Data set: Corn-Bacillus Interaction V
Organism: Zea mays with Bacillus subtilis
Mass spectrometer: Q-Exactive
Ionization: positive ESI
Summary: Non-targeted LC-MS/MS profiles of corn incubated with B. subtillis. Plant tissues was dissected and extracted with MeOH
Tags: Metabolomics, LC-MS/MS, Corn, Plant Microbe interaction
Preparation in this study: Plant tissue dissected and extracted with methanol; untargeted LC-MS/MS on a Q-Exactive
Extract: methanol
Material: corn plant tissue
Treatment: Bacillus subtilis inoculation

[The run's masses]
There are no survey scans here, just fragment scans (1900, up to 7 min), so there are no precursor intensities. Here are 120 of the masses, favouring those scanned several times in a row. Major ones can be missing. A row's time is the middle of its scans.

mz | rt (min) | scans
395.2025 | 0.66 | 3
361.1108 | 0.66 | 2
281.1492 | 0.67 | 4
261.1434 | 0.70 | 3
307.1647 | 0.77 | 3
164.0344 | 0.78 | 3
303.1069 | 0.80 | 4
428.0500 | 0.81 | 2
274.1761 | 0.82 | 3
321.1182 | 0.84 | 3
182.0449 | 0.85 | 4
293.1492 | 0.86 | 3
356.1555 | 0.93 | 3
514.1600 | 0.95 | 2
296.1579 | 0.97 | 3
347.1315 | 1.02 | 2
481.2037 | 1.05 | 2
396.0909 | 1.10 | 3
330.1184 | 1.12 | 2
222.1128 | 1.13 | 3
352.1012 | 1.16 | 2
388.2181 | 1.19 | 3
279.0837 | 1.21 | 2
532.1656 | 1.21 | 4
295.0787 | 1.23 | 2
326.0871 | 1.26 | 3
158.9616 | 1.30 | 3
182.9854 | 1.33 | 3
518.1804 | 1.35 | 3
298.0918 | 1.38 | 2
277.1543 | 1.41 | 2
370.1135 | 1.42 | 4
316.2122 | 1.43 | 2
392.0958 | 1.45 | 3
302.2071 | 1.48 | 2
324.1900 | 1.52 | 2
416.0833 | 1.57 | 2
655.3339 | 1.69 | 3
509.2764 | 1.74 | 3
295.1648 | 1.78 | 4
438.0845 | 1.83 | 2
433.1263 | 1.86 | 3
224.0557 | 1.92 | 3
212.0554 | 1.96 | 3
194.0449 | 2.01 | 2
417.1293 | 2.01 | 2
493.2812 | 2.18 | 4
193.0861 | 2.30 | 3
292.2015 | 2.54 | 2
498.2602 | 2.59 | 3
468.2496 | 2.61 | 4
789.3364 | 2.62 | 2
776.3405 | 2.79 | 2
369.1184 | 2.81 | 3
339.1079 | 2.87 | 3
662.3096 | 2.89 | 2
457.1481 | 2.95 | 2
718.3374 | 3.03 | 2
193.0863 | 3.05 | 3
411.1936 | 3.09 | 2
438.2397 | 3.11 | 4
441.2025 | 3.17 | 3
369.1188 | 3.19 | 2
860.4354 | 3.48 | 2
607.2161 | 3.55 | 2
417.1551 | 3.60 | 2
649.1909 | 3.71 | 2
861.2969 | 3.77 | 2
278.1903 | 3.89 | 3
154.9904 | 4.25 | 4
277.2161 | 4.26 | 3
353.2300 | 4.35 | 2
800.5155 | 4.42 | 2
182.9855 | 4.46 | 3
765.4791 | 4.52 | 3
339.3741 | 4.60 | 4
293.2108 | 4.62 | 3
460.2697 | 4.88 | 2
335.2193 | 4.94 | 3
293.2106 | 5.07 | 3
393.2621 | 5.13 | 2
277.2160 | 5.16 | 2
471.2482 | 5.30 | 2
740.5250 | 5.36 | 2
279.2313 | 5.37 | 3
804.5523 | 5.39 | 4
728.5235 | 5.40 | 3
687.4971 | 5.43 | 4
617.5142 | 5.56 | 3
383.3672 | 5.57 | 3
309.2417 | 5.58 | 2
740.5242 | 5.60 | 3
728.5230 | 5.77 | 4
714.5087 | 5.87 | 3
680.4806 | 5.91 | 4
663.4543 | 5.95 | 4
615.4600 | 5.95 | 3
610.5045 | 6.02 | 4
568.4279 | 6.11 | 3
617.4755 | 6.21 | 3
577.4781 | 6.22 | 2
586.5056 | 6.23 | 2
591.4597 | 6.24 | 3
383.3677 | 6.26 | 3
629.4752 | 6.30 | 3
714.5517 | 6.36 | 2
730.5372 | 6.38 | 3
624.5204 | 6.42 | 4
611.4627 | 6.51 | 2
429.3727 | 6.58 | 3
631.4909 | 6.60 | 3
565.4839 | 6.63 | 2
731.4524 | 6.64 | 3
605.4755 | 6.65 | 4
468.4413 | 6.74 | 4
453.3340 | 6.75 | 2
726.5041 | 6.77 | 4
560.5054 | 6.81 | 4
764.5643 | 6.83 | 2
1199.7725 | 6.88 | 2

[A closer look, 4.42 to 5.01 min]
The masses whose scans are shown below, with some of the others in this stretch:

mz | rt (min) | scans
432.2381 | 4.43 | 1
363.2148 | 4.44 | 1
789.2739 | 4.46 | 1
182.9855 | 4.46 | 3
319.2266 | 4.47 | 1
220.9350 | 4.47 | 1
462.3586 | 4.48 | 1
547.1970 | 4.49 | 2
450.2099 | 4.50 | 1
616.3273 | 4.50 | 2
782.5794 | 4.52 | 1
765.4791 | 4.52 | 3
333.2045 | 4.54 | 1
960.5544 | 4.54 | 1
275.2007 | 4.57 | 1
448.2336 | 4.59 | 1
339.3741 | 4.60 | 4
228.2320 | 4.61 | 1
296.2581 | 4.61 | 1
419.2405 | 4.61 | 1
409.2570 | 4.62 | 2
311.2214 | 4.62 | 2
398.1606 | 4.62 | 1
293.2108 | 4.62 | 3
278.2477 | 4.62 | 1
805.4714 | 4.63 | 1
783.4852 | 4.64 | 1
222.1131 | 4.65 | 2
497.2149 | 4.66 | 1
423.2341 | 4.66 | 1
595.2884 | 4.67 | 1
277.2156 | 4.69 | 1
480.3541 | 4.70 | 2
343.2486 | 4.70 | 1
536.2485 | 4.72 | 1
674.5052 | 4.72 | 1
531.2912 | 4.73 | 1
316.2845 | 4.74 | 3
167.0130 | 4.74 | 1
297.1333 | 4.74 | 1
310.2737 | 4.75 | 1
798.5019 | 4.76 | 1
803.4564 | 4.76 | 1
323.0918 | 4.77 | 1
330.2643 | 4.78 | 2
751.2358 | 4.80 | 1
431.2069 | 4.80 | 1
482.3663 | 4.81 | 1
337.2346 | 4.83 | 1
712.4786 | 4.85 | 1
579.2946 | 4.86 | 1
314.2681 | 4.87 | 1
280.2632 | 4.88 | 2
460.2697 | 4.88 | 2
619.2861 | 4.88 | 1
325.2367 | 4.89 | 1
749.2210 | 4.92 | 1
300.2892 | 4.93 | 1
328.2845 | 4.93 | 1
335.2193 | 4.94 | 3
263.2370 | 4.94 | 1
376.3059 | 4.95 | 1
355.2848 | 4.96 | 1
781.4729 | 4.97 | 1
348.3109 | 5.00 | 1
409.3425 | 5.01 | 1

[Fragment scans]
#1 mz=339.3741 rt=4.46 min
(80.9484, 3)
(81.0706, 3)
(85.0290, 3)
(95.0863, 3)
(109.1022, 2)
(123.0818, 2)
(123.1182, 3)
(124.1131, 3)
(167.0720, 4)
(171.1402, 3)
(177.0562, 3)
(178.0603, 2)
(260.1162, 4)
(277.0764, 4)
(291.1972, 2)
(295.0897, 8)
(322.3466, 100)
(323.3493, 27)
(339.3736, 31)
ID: C22H47N2+; most likely C22H46N2 as [M+H]+. No structure assigned. (p = 0.95). Class: Organonitrogen compounds.
Ranked candidates for C22H46N2 [M+H]+:
N'-[(Z)-octadec-9-enyl]butane-1,4-diamine, CCCCCCCCC=CCCCCCCCCNCCCCN 46%
CCCCCCCCC=CCCCCCCCCCNCCCN (in silico) 4%
other 50%
Fragment ions:
322.3466 = C22H44N+
339.3736 = precursor

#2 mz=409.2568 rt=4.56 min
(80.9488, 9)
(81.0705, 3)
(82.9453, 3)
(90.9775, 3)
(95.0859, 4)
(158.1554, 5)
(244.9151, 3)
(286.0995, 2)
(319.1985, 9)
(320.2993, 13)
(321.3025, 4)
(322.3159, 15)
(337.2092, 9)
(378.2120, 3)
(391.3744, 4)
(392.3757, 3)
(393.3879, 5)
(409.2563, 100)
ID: Ion formula probably C23H37O6+. This scan alone may not settle the call.

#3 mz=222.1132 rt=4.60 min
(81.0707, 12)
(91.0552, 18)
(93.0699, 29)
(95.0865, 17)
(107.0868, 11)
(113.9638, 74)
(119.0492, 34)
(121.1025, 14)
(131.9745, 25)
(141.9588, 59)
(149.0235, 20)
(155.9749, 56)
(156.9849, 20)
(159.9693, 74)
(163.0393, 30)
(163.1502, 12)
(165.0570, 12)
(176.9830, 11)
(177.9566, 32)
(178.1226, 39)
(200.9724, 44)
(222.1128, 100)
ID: Ion formula probably C12H16NO3+. This scan alone may not settle the call. Much of the strong signal is not assigned to this ion.

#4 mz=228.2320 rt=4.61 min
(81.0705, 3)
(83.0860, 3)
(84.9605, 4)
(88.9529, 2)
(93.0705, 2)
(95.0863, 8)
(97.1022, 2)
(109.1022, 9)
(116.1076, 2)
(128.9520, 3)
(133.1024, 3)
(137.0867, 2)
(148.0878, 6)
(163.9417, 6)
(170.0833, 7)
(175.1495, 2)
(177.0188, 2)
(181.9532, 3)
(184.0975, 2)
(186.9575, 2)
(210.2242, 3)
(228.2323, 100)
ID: Ion formula probably C14H30NO+.

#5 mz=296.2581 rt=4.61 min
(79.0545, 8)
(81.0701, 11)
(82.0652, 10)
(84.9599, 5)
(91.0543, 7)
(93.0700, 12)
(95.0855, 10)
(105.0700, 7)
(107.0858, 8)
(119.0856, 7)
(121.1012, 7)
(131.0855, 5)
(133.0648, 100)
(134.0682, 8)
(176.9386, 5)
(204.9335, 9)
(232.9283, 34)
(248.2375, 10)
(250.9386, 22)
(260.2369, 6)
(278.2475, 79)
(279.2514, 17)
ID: Tentatively the lipid SPB 18:3;O2 (C18H33NO2, [M+H]+). (p = 0.51).
Fragment ions:
79.0545 = C6H7+
81.0701 = C6H9+
82.0652 = C5H8N+
91.0543 = C7H7+
93.0700 = C7H9+
95.0855 = C7H11+
105.0700 = C8H9+
107.0858 = C8H11+
119.0856 = C9H11+
121.1012 = C9H13+
131.0855 = C10H11+
133.0648 = C9H9O+
248.2375 = C17H30N+
260.2369 = C18H30N+
278.2475 = C18H32NO+

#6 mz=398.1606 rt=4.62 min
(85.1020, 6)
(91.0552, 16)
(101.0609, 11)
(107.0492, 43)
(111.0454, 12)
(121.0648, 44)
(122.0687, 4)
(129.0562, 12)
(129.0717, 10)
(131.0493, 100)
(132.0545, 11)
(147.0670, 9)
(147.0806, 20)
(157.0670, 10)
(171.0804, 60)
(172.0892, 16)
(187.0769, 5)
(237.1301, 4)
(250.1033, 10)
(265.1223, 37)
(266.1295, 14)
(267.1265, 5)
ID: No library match. No confident formula. Small ions: 91.0552 C7H7+, 85.1020 C6H13+.

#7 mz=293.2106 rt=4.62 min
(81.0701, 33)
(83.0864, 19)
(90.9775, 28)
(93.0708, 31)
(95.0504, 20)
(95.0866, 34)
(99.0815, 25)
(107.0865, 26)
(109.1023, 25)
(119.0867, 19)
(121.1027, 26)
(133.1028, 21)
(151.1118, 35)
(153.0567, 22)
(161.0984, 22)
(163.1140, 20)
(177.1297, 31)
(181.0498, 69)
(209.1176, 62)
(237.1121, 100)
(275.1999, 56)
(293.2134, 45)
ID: Ion formula C18H29O3+; adduct and structure open. This scan alone may not settle the call.

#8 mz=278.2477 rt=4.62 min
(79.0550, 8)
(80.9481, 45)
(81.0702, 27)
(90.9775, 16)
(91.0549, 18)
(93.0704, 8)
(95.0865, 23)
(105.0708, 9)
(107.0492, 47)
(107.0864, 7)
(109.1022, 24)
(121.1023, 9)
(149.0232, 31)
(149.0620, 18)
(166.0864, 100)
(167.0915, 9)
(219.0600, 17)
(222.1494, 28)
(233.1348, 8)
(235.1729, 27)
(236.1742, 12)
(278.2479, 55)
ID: Ion formula C18H32NO+; adduct and structure open. This scan alone may not settle the call. Much of the strong signal is not assigned to this ion.

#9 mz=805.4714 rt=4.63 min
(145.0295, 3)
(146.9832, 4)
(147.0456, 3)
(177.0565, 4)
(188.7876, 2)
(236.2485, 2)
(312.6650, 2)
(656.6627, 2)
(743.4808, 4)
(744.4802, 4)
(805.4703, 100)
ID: Ion formula probably C42H70NaO13+. Another ion of the same compound would help confirm this.

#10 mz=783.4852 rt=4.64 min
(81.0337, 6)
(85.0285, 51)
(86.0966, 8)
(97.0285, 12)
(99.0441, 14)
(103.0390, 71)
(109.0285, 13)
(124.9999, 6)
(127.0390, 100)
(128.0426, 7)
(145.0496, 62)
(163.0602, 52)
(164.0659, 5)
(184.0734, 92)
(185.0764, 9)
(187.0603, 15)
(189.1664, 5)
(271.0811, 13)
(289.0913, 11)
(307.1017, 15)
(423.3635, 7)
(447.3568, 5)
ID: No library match. No confident formula. Small ions: 103.0390 C4H7O3+, 86.0966 C5H12N+, 85.0285 C4H5O2+, 81.0337 C5H5O+.

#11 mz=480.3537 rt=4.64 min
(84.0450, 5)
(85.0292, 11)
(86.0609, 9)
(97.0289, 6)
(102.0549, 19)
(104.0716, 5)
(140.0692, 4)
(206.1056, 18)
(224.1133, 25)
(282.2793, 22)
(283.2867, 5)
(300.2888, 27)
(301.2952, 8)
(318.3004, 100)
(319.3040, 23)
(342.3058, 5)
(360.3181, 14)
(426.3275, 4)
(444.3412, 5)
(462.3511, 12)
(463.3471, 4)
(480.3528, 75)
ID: Tentatively the lipid HexSPB 18:0;O3 (C24H49NO8, [M+H]+). (p = 0.51).
Fragment ions:
84.0450 = C4H6NO+
85.0292 = C4H5O2+
86.0609 = C4H8NO+
97.0289 = C5H5O2+
102.0549 = C4H8NO2+
104.0716 = C4H10NO2+
224.1133 = C8H18NO6+
282.2793 = C18H36NO+
300.2888 = C18H38NO2+
318.3004 = C18H40NO3+
480.3528 = precursor

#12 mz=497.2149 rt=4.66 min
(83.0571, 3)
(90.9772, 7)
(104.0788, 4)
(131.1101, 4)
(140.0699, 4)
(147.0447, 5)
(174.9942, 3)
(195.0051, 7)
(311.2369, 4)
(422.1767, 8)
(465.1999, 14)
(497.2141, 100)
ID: Ion formula C26H34NaO8+; adduct and structure open. This scan alone may not settle the call.

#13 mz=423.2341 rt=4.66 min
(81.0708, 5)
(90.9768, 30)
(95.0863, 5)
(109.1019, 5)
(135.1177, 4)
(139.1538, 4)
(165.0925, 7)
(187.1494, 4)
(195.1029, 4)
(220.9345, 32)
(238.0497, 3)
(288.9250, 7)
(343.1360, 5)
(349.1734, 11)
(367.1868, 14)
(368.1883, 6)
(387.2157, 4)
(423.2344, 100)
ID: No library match. No confident formula. Small ions: 135.1177 C10H15+, 109.1019 C8H13+, 95.0863 C7H11+, 81.0708 C6H9+.

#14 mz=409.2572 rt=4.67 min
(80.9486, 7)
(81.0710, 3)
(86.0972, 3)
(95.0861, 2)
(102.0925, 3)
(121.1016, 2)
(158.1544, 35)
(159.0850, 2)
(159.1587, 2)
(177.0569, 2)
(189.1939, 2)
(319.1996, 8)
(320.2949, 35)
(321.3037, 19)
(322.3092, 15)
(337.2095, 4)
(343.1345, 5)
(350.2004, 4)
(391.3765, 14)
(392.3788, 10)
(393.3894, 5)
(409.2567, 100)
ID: Ion formula probably C23H37O6+. This scan alone may not settle the call. Much of the strong signal is not assigned to this ion.

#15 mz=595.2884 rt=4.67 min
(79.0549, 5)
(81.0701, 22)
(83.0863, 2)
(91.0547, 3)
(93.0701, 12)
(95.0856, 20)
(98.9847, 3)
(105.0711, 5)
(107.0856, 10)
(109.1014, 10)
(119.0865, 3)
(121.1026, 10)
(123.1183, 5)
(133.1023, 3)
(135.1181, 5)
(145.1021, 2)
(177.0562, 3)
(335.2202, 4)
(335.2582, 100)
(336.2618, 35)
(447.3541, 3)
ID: Probably LPI 18:3, C27H47O12P, as [M+H]+. (p = 0.72).
Fragment ions:
79.0549 = C6H7+
81.0701 = C6H9+
93.0701 = C7H9+
95.0856 = C7H11+
107.0856 = C8H11+
109.1014 = C8H13+
335.2202 = C20H31O4+
335.2582 = C21H35O3+

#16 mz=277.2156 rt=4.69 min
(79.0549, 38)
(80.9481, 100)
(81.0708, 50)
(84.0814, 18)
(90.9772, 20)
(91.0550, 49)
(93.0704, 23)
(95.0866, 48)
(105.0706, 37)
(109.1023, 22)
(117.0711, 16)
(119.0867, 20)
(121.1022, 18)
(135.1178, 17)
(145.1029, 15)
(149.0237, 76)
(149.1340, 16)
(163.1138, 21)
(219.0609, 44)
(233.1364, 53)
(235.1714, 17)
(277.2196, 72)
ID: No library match. No confident formula. Small ions: 135.1178 C10H15+, 105.0706 C8H9+, 93.0704 C7H9+, 91.0550 C7H7+, 84.0814 C5H10N+, 81.0708 C6H9+, 79.0549 C6H7+.

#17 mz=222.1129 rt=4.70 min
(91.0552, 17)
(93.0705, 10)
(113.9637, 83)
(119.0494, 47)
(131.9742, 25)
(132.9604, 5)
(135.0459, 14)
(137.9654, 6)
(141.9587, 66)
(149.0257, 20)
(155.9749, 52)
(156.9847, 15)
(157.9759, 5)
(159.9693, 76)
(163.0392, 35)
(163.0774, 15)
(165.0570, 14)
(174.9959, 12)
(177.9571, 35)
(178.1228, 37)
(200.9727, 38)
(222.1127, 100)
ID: Ion formula probably C12H16NO3+. This scan alone may not settle the call. Much of the strong signal is not assigned to this ion.

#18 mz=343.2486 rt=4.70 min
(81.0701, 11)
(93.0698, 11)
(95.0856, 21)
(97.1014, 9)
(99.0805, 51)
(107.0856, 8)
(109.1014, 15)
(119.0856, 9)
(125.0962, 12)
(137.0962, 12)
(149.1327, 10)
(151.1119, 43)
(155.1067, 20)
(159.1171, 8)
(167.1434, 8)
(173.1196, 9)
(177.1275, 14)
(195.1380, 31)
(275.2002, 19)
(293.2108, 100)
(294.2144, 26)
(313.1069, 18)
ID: Tentatively the lipid FA 18:2;O3 methyl ester (C19H34O5, [M+H]+). (p = 0.51).
Fragment ions:
81.0701 = C6H9+
93.0698 = C7H9+
95.0856 = C7H11+
97.1014 = C7H13+
99.0805 = C6H11O+
107.0856 = C8H11+
109.1014 = C8H13+
119.0856 = C9H11+
125.0962 = C8H13O+
137.0962 = C9H13O+
149.1327 = C11H17+
151.1119 = C10H15O+
155.1067 = C9H15O2+
159.1171 = C12H15+
167.1434 = C11H19O+
177.1275 = C12H17O+
195.1380 = C12H19O2+
275.2002 = C18H27O2+
293.2108 = C18H29O3+

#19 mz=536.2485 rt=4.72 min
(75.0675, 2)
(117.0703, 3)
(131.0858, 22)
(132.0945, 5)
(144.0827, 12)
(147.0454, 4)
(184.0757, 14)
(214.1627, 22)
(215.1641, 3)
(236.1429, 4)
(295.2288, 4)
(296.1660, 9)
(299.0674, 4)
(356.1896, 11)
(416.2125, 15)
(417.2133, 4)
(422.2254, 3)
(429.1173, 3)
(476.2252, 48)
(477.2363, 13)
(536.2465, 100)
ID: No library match. No confident formula. Small ions: 131.0858 C10H11+, 117.0703 C9H9+.

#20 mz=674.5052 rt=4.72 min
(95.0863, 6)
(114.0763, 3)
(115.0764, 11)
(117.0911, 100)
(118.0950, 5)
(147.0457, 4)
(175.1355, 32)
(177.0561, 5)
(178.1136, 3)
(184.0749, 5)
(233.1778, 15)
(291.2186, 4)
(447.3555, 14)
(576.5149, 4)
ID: Ion formula C33H72NO12+; adduct and structure open. (p = 0.99). Class: Organooxygen compounds.
Fragment ions:
95.0863 = C7H11+
115.0764 = C6H11O2+
117.0911 = C6H13O2+
175.1355 = C12H17N+•
184.0749 = C12H10NO+
233.1778 = C15H23NO+•

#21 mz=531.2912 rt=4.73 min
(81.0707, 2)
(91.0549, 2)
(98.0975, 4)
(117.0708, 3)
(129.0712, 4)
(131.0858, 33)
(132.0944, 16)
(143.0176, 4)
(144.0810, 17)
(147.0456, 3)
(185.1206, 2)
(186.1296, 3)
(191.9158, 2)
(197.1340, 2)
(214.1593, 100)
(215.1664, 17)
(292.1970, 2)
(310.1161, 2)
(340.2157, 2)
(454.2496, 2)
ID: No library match. No confident formula. Small ions: 144.0810 C10H10N+, 131.0858 C10H11+.

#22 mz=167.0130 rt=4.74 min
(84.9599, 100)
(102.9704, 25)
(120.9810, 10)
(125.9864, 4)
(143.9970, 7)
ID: Likely inorganic or metal-containing ion. (p = 0.80)

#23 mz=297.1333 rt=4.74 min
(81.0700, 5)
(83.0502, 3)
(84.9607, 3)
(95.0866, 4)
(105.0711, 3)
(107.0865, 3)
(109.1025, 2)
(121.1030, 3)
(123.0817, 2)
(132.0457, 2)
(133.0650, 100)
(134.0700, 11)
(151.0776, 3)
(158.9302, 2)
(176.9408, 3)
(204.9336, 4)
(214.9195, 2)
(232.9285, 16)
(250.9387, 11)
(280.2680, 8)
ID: C15H21O6+; most likely C15H20O6 as [M+H]+. No structure assigned. (p = 0.85).
Fragment ions:
81.0700 = C6H9+
133.0650 = C9H9O+

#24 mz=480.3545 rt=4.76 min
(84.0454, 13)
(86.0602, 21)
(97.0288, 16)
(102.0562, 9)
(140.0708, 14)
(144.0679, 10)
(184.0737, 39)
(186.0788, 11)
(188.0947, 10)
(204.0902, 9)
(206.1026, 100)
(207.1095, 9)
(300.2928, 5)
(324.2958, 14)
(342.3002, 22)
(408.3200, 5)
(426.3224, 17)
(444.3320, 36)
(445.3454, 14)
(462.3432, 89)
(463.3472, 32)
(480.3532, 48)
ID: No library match. No confident formula. Mass differences fit H2O to 462.3432, 2 H2O to 444.3320, 3 H2O to 426.3224. Small ions: 140.0708 C7H10NO2+, 97.0288 C5H5O2+, 86.0602 C4H8NO+.

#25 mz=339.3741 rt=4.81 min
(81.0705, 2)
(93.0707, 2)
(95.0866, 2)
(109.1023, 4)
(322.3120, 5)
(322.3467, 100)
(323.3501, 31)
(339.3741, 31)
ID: C22H47N2+; most likely C22H46N2 as [M+H]+. No structure assigned. (p = 0.96). Class: Organonitrogen compounds.
Ranked candidates for C22H46N2 [M+H]+:
N'-[(Z)-octadec-9-enyl]butane-1,4-diamine, CCCCCCCCC=CCCCCCCCCNCCCCN 46%
CCCCCCCCC=CCCCCCCCCCNCCCN (in silico) 4%
other 50%
Fragment ions:
322.3467 = C22H44N+
339.3741 = precursor

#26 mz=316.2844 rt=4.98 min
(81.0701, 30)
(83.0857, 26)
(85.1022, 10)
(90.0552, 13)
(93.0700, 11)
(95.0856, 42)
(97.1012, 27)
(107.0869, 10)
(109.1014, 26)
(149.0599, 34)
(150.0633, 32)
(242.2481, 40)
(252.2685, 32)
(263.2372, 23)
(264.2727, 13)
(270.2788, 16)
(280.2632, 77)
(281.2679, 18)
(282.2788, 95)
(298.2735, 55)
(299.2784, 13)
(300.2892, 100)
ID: Ion formula C18H38NO3+; adduct and structure open. (p = 0.98).
Fragment ions:
81.0701 = C6H9+
83.0857 = C6H11+
90.0552 = C3H8NO2+
93.0700 = C7H9+
95.0856 = C7H11+
97.1012 = C7H13+
109.1014 = C8H13+
242.2481 = C15H32NO+
252.2685 = C17H34N+
263.2372 = C18H31O+
270.2788 = C17H36NO+
280.2632 = C18H34NO+
298.2735 = C18H36NO2+

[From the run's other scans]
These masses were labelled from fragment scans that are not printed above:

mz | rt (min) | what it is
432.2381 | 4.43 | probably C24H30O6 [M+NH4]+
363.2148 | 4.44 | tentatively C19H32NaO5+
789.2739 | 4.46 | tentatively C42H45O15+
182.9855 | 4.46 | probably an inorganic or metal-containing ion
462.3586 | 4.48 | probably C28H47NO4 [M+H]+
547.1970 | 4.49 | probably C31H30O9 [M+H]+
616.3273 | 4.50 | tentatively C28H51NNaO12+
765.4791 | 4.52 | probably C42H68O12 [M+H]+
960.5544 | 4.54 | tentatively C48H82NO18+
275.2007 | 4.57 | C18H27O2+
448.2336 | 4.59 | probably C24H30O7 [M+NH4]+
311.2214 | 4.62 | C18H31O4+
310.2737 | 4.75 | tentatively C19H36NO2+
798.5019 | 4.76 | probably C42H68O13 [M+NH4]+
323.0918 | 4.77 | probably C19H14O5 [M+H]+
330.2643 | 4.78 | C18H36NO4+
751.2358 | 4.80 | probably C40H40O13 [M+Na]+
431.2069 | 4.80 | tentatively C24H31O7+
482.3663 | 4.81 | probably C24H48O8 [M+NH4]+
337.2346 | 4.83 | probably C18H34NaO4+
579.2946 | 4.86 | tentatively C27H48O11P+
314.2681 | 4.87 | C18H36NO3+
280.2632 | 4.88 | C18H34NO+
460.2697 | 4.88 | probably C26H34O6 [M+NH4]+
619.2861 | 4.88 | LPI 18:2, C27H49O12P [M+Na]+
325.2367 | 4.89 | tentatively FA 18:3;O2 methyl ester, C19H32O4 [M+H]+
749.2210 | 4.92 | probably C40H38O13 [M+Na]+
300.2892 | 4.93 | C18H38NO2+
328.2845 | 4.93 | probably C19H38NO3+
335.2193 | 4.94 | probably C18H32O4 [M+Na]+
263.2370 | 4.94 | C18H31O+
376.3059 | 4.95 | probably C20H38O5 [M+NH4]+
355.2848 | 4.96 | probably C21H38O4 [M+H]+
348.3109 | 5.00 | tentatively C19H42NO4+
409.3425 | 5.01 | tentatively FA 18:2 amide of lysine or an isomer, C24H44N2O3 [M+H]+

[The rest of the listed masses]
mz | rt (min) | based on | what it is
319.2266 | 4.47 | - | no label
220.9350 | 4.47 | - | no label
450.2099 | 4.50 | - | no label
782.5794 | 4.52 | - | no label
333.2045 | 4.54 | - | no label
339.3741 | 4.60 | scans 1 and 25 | probably C22H46N2 [M+H]+
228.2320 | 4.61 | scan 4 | tentatively C14H30NO+
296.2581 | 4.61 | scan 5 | tentatively SPB 18:3;O2, C18H33NO2 [M+H]+
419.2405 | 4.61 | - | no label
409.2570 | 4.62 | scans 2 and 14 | tentatively C23H37O6+
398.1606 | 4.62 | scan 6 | no label
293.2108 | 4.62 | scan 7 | probably C18H29O3+
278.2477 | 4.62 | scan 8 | probably C18H32NO+ (the spectrum may be mixed)
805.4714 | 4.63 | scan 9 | tentatively C42H70NaO13+
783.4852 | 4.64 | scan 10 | no label
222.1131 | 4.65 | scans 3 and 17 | tentatively C12H16NO3+ (the spectrum may be mixed)
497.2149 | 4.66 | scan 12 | probably C26H34NaO8+
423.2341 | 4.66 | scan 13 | no label
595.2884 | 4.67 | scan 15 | likely LPI 18:3, C27H47O12P [M+H]+
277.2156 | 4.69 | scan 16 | no label
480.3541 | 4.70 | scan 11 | tentatively HexSPB 18:0;O3, C24H49NO8 [M+H]+
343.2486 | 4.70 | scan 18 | tentatively FA 18:2;O3 methyl ester, C19H34O5 [M+H]+
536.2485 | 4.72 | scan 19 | no label
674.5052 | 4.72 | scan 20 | C33H72NO12+
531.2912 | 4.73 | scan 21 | no label
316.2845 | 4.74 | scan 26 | C18H38NO3+
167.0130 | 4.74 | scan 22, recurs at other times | probably an inorganic or metal-containing ion (perhaps background, or a peak's tail)
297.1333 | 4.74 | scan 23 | probably C15H20O6 [M+H]+
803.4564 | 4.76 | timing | probably [M+Na]+ of the molecule that gives 798.5019 (C42H68O13)
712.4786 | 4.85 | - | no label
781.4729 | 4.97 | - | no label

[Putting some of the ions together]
- At 4.76 min, 2 masses probably come from one molecule, C42H68O13: 798.5019 [M+NH4]+ and 803.4564 [M+Na]+.